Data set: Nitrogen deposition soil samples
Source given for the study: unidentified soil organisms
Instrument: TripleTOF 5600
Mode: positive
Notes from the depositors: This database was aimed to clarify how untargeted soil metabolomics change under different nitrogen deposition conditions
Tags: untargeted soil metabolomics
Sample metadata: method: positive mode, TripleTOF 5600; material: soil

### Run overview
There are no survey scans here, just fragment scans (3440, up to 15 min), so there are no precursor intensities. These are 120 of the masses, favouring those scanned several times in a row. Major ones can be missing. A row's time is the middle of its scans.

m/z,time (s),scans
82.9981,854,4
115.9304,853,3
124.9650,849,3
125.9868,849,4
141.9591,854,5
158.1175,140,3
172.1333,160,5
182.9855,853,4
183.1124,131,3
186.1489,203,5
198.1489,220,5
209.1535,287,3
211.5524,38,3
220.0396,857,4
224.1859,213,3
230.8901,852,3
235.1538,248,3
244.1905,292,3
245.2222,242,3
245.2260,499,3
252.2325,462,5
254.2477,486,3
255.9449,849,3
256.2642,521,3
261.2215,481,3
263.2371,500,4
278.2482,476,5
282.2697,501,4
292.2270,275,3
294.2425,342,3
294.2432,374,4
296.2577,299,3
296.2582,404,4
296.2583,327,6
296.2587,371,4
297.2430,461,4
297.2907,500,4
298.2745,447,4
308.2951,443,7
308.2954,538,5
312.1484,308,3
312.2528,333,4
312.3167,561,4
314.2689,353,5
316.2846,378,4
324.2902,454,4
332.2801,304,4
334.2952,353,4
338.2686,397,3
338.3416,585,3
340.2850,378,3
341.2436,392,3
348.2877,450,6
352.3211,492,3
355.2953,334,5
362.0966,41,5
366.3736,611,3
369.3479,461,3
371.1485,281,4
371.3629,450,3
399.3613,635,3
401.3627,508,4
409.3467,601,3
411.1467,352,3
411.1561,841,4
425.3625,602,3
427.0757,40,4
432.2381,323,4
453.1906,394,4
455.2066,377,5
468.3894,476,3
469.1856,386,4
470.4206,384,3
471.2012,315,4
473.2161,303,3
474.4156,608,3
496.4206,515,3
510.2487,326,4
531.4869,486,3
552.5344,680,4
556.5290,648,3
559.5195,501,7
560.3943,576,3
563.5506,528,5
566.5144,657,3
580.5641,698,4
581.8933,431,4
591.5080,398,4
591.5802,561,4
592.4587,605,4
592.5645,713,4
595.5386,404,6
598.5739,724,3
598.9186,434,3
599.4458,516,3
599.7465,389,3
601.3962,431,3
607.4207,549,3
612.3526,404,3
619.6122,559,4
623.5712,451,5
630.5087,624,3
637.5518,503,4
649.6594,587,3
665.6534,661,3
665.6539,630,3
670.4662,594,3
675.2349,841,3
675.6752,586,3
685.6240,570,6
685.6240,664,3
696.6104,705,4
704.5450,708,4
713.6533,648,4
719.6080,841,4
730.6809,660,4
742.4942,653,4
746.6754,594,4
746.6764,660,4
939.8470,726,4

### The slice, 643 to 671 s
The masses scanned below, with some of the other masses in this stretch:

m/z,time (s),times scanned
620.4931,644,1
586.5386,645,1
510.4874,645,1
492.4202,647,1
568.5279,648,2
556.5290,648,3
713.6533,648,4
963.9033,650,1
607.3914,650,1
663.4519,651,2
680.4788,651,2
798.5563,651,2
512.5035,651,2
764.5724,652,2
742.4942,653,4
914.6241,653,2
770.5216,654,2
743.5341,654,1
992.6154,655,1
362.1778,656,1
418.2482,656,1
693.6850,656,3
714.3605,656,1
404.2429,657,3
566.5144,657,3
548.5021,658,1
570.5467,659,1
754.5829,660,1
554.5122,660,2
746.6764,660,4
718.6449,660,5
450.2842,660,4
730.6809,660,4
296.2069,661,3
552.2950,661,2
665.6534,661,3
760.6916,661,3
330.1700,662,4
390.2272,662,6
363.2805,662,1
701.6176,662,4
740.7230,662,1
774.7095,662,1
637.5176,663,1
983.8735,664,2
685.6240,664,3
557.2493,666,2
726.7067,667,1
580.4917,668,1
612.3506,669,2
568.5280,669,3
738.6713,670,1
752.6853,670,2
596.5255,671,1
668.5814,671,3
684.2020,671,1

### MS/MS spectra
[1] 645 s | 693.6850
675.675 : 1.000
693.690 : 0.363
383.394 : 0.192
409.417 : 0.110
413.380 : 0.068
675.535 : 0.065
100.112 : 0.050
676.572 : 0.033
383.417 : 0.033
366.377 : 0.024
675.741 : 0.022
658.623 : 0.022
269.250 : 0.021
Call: Neutral losses: H2O to 675.675. Tentative formulas, best first: C44H89N2O3+ 0.94. The first would be C44H88N2O3 as [M+H]+. If C44H89N2O3+: fragment formulas: 675.675 C44H87N2O2+, 409.417 C26H53N2O+, 100.112 C6H14N+.

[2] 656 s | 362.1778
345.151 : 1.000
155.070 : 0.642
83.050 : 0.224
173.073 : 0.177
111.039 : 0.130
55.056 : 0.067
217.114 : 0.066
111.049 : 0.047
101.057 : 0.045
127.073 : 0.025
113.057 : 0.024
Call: C16H28NO8+; most likely C16H24O8 as [M+NH4]+. No structure assigned.
Peak assignments:
  83.050 C5H7O+
  155.070 C8H11O3+
  345.151 C16H25O8+ (NH3 lost)
Ranked candidates for C16H24O8 [M+NH4]+:
  1,4,11,14-tetraoxacycloicosane-5,10,15,20-tetrone, O=C1CCCCC(=O)OCCOC(=O)CCCCC(=O)OCCO1, p=0.30
  1,6,11,16-tetraoxacycloicosane-2,5,12,15-tetrone, O=C1CCC(=O)OCCCCOC(=O)CCC(=O)OCCCCO1, p=0.03
  not listed, p=0.67

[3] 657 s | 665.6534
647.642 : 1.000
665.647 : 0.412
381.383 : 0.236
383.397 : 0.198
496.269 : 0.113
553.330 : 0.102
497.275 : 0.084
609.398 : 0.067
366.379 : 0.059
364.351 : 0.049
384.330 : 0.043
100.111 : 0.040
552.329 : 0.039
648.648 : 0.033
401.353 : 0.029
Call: Neutral losses: H2O to 647.642. Tentative formulas, best first: C42H85N2O3+ 0.93. The first would be C42H84N2O3 as [M+H]+. If C42H85N2O3+: fragment formulas: 647.642 C42H83N2O2+, 383.397 C24H51N2O+, 381.383 C24H49N2O+.

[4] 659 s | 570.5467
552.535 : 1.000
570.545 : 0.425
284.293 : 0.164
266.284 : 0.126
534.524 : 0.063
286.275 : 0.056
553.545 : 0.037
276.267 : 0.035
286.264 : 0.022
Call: A weak lead: Cer 35:0;O3, C35H71NO4, [M+H]+.
Peak assignments:
  266.284 C18H36N+
  284.293 C18H38NO+
  286.275 C17H36NO2+
  534.524 C35H68NO2+ (2 H2O lost)
  552.535 C35H70NO3+ (H2O lost)
  570.545 precursor

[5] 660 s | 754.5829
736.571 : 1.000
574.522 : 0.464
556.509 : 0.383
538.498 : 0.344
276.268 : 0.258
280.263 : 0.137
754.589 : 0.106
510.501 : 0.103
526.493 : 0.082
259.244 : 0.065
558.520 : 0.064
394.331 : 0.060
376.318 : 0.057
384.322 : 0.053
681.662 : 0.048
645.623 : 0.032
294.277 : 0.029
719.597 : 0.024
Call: Lipid HexCer 37:3;O3 (C43H79NO9, [M+H]+); chains and positions are not fixed.
Peak assignments:
  259.244 C19H31+
  276.268 C19H34N+
  280.263 C18H34NO+
  394.331 C24H44NO3+
  556.509 C37H66NO2+
  574.522 C37H68NO3+
  736.571 C43H78NO8+ (H2O lost)
  754.589 precursor

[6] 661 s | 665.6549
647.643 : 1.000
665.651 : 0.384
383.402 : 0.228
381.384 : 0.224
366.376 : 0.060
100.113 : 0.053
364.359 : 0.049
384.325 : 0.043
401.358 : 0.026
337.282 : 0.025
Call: The ion is C42H85N2O3+. Likely class: Fatty Acyls.
Peak assignments:
  100.113 C6H14N+
  364.359 C24H46NO+
  366.376 C24H48NO+
  381.384 C24H49N2O+
  383.402 C24H51N2O+
  647.643 C42H83N2O2+ (H2O lost)
  665.651 precursor

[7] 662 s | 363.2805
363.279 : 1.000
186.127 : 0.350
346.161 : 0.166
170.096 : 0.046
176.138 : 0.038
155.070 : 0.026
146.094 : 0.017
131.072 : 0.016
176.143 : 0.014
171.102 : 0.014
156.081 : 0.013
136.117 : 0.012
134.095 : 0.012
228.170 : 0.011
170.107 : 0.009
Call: C25H35N2+; most likely C25H34N2 as [M+H]+. No structure assigned. A better scan would help confirm this.
Peak assignments:
  170.096 C12H12N+
  176.143 C12H18N+
  186.127 C13H16N+
  363.279 precursor
Ranked candidates for C25H34N2 [M+H]+:
  Bis(2,6-diisopropylphenyl)carbodiimide, CC(C)c1cccc(C(C)C)c1N=C=Nc1c(C(C)C)cccc1C(C)C, p=0.35
  not listed, p=0.65

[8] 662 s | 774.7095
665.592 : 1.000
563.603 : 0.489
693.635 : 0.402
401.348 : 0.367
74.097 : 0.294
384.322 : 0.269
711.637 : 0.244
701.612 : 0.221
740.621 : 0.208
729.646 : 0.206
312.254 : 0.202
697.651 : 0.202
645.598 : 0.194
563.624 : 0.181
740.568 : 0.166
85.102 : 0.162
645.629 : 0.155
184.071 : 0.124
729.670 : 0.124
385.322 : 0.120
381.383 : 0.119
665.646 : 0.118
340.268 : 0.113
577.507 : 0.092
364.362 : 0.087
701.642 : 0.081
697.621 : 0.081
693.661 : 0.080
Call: Small ions: 85.102 C6H13+, 74.097 C4H12N+.

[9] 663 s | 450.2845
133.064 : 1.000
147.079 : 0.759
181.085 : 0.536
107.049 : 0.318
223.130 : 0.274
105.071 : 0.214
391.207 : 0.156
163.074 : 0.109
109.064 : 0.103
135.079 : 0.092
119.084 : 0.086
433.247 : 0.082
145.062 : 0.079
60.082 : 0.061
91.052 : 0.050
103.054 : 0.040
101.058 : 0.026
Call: C25H40NO6+; most likely C25H36O6 as [M+NH4]+. No structure assigned. Likely class: Benzene and substituted derivatives.
Peak assignments:
  105.071 C8H9+
  107.049 C7H7O+
  109.064 C7H9O+
  133.064 C9H9O+
  147.079 C10H11O+
  163.074 C10H11O2+
  181.085 C10H13O3+

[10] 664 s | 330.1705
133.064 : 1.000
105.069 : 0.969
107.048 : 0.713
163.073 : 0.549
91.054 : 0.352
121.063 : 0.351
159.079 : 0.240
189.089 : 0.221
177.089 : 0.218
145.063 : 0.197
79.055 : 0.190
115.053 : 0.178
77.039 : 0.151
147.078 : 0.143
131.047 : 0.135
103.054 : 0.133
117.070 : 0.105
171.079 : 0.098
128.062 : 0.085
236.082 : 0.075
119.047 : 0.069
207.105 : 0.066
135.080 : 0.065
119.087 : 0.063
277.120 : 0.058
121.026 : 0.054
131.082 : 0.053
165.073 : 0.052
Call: Level 3: C19H20O4 | [M+NH4]+ | 2,2`-{Methylenebis[(4,1-phenylene)oxymethylene]}bis(oxirane) or isomer | c1cc(OCC2CO2)ccc1Cc1ccc(OCC2CO2)cc1.
Peak assignments:
  77.039 C6H5+
  79.055 C6H7+
  91.054 C7H7+
  103.054 C8H7+
  107.048 C7H7O+
  115.053 C9H7+
  117.070 C9H9+
  119.087 C9H11+
  133.064 C9H9O+
  159.079 C11H11O+
  171.079 C12H11O+

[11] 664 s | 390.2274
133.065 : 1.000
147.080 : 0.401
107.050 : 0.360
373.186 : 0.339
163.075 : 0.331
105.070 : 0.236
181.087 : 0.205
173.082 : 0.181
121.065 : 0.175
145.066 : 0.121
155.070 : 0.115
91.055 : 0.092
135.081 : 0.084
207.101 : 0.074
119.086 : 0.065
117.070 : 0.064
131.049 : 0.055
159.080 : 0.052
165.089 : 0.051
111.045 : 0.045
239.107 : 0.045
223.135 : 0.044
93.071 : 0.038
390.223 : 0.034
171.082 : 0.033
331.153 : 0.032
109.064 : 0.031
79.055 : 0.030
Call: The ion is C22H32NO5+.
Peak assignments:
  91.055 C7H7+
  105.070 C8H9+
  107.050 C7H7O+
  111.045 C6H7O2+
  117.070 C9H9+
  119.086 C9H11+
  121.065 C8H9O+
  131.049 C9H7O+
  133.065 C9H9O+
  135.081 C9H11O+
  145.066 C10H9O+
  147.080 C10H11O+
  155.070 C8H11O3+
  159.080 C11H11O+
  163.075 C10H11O2+
  173.082 C8H13O4+
  181.087 C10H13O3+
  207.101 C12H15O3+

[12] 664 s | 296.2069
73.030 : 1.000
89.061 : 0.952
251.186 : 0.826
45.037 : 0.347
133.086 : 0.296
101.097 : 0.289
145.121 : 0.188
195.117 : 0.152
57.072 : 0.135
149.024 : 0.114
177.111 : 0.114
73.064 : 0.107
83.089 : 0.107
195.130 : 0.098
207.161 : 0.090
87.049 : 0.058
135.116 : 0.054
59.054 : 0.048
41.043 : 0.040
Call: C13H30NO6+; most likely C13H26O6 as [M+NH4]+. No structure assigned.
Peak assignments:
  73.064 C4H9O+
  89.061 C4H9O2+
  101.097 C6H13O+
  133.086 C6H13O3+
  135.116 C10H15+
  145.121 C8H17O2+
  177.111 C8H17O4+
  251.186 C12H27O5+ (CH3NO lost)
Ranked candidates for C13H26O6 [M+NH4]+:
  CCCCOCCOCCOCCOCCOC=O (in silico), p=0.22
  not listed, p=0.78

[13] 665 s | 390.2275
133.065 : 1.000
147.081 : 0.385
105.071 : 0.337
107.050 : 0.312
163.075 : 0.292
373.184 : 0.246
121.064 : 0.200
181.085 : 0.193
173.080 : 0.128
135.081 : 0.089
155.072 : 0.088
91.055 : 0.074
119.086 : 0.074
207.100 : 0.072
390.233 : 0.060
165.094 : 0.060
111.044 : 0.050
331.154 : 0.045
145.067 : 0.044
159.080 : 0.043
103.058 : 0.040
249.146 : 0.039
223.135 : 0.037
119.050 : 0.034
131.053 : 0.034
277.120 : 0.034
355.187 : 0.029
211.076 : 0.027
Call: The ion is C22H32NO5+.
Peak assignments:
  91.055 C7H7+
  105.071 C8H9+
  107.050 C7H7O+
  111.044 C6H7O2+
  119.086 C9H11+
  121.064 C8H9O+
  133.065 C9H9O+
  135.081 C9H11O+
  147.081 C10H11O+
  159.080 C11H11O+
  163.075 C10H11O2+
  173.080 C8H13O4+
  181.085 C10H13O3+
  207.100 C12H15O3+
  331.154 C19H23O5+ (C3H9N lost)

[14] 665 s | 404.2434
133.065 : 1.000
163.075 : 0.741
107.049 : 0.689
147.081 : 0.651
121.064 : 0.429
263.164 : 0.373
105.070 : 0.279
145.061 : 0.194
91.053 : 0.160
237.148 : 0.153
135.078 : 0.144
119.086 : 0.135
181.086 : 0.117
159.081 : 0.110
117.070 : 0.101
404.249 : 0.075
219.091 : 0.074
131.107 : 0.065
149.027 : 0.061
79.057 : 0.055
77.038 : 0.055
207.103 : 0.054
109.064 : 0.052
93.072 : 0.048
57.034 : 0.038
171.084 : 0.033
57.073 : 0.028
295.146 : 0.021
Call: The ion is C23H34NO5+.
Peak assignments:
  77.038 C6H5+
  91.053 C7H7+
  105.070 C8H9+
  107.049 C7H7O+
  109.064 C7H9O+
  117.070 C9H9+
  119.086 C9H11+
  121.064 C8H9O+
  131.107 C7H15O2+
  133.065 C9H9O+
  147.081 C10H11O+
  159.081 C11H11O+
  163.075 C10H11O2+
  181.086 C10H13O3+
  207.103 C12H15O3+
  237.148 C14H21O3+
  263.164 C16H23O3+

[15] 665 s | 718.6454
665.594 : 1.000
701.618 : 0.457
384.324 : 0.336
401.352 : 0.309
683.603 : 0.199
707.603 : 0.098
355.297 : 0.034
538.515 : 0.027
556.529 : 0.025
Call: C44H84N3O4+; most likely C44H80N2O4 as [M+NH4]+. No structure assigned.
Peak assignments:
  401.352 C26H45N2O+
  665.594 C44H77N2O2+ (2 H2O + NH3 lost)
  683.603 C44H79N2O3+ (H2O + NH3 lost)
  701.618 C44H81N2O4+ (NH3 lost)

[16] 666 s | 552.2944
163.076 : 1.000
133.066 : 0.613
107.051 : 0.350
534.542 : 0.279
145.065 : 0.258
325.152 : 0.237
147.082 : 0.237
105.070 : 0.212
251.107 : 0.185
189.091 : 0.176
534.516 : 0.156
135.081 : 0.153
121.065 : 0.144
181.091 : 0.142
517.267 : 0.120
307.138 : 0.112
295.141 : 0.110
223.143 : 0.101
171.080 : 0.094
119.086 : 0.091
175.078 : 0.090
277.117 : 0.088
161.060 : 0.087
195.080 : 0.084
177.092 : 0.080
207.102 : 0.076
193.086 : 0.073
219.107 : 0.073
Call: Tentative composition C32H42NO7+.
Peak assignments:
  105.070 C8H9+
  119.086 C9H11+
  121.065 C8H9O+
  133.066 C9H9O+
  135.081 C9H11O+
  145.065 C10H9O+
  147.082 C10H11O+
  161.060 C10H9O2+
  163.076 C10H11O2+
  171.080 C12H11O+
  177.092 C11H13O2+
  189.091 C12H13O2+
  193.086 C11H13O3+
  195.080 C14H11O+
  207.102 C12H15O3+
  251.107 C17H15O2+

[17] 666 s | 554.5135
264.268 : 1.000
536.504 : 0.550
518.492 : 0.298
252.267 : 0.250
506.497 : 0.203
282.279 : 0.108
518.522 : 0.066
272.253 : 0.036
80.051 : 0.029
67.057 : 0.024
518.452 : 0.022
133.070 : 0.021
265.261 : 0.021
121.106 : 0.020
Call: C34H68NO4+; most likely C34H67NO4 as [M+H]+. No structure assigned. Likely class: Organooxygen compounds.
Peak assignments:
  252.267 C17H34N+
  264.268 C18H34N+
  282.279 C18H36NO+
  506.497 C33H64NO2+ (CH4O2 lost)
  518.492 C34H64NO2+ (2 H2O lost)
  536.504 C34H66NO3+ (H2O lost)

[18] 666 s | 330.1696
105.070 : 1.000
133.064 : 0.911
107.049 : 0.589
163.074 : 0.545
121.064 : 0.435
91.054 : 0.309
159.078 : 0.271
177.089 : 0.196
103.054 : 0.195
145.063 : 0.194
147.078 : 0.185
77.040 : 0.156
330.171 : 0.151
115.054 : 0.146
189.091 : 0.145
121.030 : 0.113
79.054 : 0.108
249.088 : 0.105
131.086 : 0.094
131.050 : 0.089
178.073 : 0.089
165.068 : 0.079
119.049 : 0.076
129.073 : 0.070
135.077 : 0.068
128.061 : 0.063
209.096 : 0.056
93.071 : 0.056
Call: [M+NH4]+ of C19H20O4; a weak lead is c1cc(OCC2CO2)ccc1Cc1ccc(OCC2CO2)cc1 or something close to it. Likely class: Benzene and substituted derivatives.
Peak assignments:
  77.040 C6H5+
  79.054 C6H7+
  91.054 C7H7+
  93.071 C7H9+
  103.054 C8H7+
  105.070 C8H9+
  107.049 C7H7O+
  115.054 C9H7+
  119.049 C8H7O+
  121.030 C7H5O2+
  121.064 C8H9O+
  131.050 C9H7O+
  131.086 C10H11+
  133.064 C9H9O+
  177.089 C11H13O2+
  189.091 C12H13O2+
  209.096 C15H13O+
  330.171 precursor
Ranked candidates for C19H20O4 [M+NH4]+:
  c1cc(OCC2CO2)ccc1Cc1ccc(OCC2CO2)cc1, p=0.30
  c1ccc(OCC2CO2)c(Cc2ccccc2OCC2CO2)c1, p=0.12
  c1ccc(OCC2CO2)c(Cc2ccc(OCC3CO3)cc2)c1, p=0.07
  not listed, p=0.51

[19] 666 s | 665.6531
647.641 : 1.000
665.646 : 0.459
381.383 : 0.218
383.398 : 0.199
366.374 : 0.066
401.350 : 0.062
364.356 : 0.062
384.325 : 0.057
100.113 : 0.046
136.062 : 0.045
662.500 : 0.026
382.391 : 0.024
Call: The ion is C42H85N2O3+. Likely class: Fatty Acyls.
Peak assignments:
  100.113 C6H14N+
  364.356 C24H46NO+
  366.374 C24H48NO+
  381.383 C24H49N2O+
  383.398 C24H51N2O+
  647.641 C42H83N2O2+ (H2O lost)

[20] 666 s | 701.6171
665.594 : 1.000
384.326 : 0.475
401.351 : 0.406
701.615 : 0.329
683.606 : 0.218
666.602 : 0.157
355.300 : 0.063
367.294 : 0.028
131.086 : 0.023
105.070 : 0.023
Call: [M+H]+ of C44H80N2O4; a weak lead is CCCCCCC(O)CCCCCCCCCCC(=O)NCc1cccc(CNC(=O)CCCCCCCCCCC(O)CCCCCC)c1 or something close to it. Likely class: Fatty Acyls.
Peak assignments:
  355.300 C25H39O+
  384.326 C26H42NO+
  401.351 C26H45N2O+
  665.594 C44H77N2O2+ (2 H2O lost)
  683.606 C44H79N2O3+ (H2O lost)
  701.615 precursor

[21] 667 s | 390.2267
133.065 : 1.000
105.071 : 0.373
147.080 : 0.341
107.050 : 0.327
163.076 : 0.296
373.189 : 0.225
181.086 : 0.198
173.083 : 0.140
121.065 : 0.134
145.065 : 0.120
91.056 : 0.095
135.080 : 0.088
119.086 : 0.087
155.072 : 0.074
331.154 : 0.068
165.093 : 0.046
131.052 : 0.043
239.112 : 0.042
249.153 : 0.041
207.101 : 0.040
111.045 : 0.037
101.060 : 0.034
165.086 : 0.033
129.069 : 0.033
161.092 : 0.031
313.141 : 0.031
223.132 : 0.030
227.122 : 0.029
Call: The ion is C22H32NO5+.
Peak assignments:
  105.071 C8H9+
  107.050 C7H7O+
  119.086 C9H11+
  121.065 C8H9O+
  133.065 C9H9O+
  135.080 C9H11O+
  145.065 C10H9O+
  147.080 C10H11O+
  155.072 C8H11O3+
  163.076 C10H11O2+
  181.086 C10H13O3+
  207.101 C12H15O3+
  331.154 C19H23O5+ (C3H9N lost)

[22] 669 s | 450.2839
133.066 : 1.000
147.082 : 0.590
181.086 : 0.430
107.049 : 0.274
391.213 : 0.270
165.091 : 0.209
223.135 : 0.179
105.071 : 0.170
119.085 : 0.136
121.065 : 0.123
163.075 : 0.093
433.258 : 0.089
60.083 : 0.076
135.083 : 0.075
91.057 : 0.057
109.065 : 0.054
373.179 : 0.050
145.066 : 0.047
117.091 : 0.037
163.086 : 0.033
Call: C25H40NO6+; most likely C25H36O6 as [M+NH4]+. No structure assigned. Likely class: Benzene and substituted derivatives.
Peak assignments:
  105.071 C8H9+
  107.049 C7H7O+
  109.065 C7H9O+
  119.085 C9H11+
  121.065 C8H9O+
  133.066 C9H9O+
  145.066 C10H9O+
  147.082 C10H11O+
  163.075 C10H11O2+
  165.091 C10H13O2+
  181.086 C10H13O3+
  223.135 C13H19O3+
  391.213 C22H31O6+ (C3H9N lost)
  433.258 C25H37O6+ (NH3 lost)

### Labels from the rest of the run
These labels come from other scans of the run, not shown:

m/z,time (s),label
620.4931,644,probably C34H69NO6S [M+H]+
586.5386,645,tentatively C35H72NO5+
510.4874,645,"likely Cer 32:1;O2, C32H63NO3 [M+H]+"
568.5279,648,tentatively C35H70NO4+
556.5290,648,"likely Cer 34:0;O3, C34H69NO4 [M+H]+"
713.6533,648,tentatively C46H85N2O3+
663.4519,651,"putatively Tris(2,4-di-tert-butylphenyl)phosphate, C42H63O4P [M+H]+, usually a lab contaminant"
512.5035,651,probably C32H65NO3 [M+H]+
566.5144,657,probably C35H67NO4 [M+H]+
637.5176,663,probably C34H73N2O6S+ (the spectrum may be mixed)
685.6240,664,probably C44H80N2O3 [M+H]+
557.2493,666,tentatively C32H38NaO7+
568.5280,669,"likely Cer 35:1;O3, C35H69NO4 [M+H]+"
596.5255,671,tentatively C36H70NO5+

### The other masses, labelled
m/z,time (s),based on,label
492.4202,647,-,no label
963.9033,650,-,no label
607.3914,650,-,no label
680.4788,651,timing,"probably [M+NH4]+ of the molecule that gives 663.4519 (putatively Tris(2,4-di-tert-butylphenyl)phosphate), usually a lab contaminant"
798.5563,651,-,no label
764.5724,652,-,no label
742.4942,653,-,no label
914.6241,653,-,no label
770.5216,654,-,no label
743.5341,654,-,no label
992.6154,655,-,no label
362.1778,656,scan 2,probably C16H24O8 [M+NH4]+
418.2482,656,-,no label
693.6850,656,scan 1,no label
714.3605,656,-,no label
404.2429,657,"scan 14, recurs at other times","C23H34NO5+ (perhaps background, or a peak's tail)"
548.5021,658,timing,probably [M+H-H2O]+ of the molecule that gives 566.5144 (C35H67NO4)
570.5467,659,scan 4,"tentatively Cer 35:0;O3, C35H71NO4 [M+H]+"
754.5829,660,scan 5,"HexCer 37:3;O3, C43H79NO9 [M+H]+"
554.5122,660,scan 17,probably C34H67NO4 [M+H]+
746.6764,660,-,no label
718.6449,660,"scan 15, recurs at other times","probably C44H80N2O4 [M+NH4]+ (perhaps background, or a peak's tail)"
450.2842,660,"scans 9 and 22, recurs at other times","probably C25H36O6 [M+NH4]+ (perhaps background, or a peak's tail)"
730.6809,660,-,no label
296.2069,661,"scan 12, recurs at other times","probably C13H26O6 [M+NH4]+ (perhaps background, or a peak's tail)"
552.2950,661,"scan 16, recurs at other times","tentatively C32H42NO7+ (perhaps background, or a peak's tail)"
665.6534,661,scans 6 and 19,C42H85N2O3+
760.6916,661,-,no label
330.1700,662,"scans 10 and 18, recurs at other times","tentatively 2,2`-{Methylenebis[(4,1-phenylene)oxymethylene]}bis(oxirane) or an isomer, C19H20O4 [M+NH4]+, usually a lab contaminant (perhaps background, or a peak's tail)"
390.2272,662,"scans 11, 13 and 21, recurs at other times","C22H32NO5+ (perhaps background, or a peak's tail)"
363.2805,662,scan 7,probably C25H34N2 [M+H]+
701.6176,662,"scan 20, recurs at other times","tentatively CCCCCCC(O)CCCCCCCCCCC(=O)NCc1cccc(CNC(=O)CCCCCCCCCCC(O)CCCCCC)c1 or an isomer, C44H80N2O4 [M+H]+, usually a lab contaminant (perhaps background, or a peak's tail)"
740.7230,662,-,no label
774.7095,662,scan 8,no label
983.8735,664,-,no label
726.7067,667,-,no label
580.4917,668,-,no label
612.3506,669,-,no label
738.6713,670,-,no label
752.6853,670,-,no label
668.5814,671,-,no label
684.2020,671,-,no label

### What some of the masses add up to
- At 651 s, 2 masses probably come from one molecule, putatively Tris(2,4-di-tert-butylphenyl)phosphate (C42H63O4P), usually a lab contaminant: 663.4519 [M+H]+ and 680.4788 [M+NH4]+.
- At 657 s, 2 masses probably come from one molecule, C35H67NO4: 566.5144 [M+H]+ and 548.5021 [M+H-H2O]+.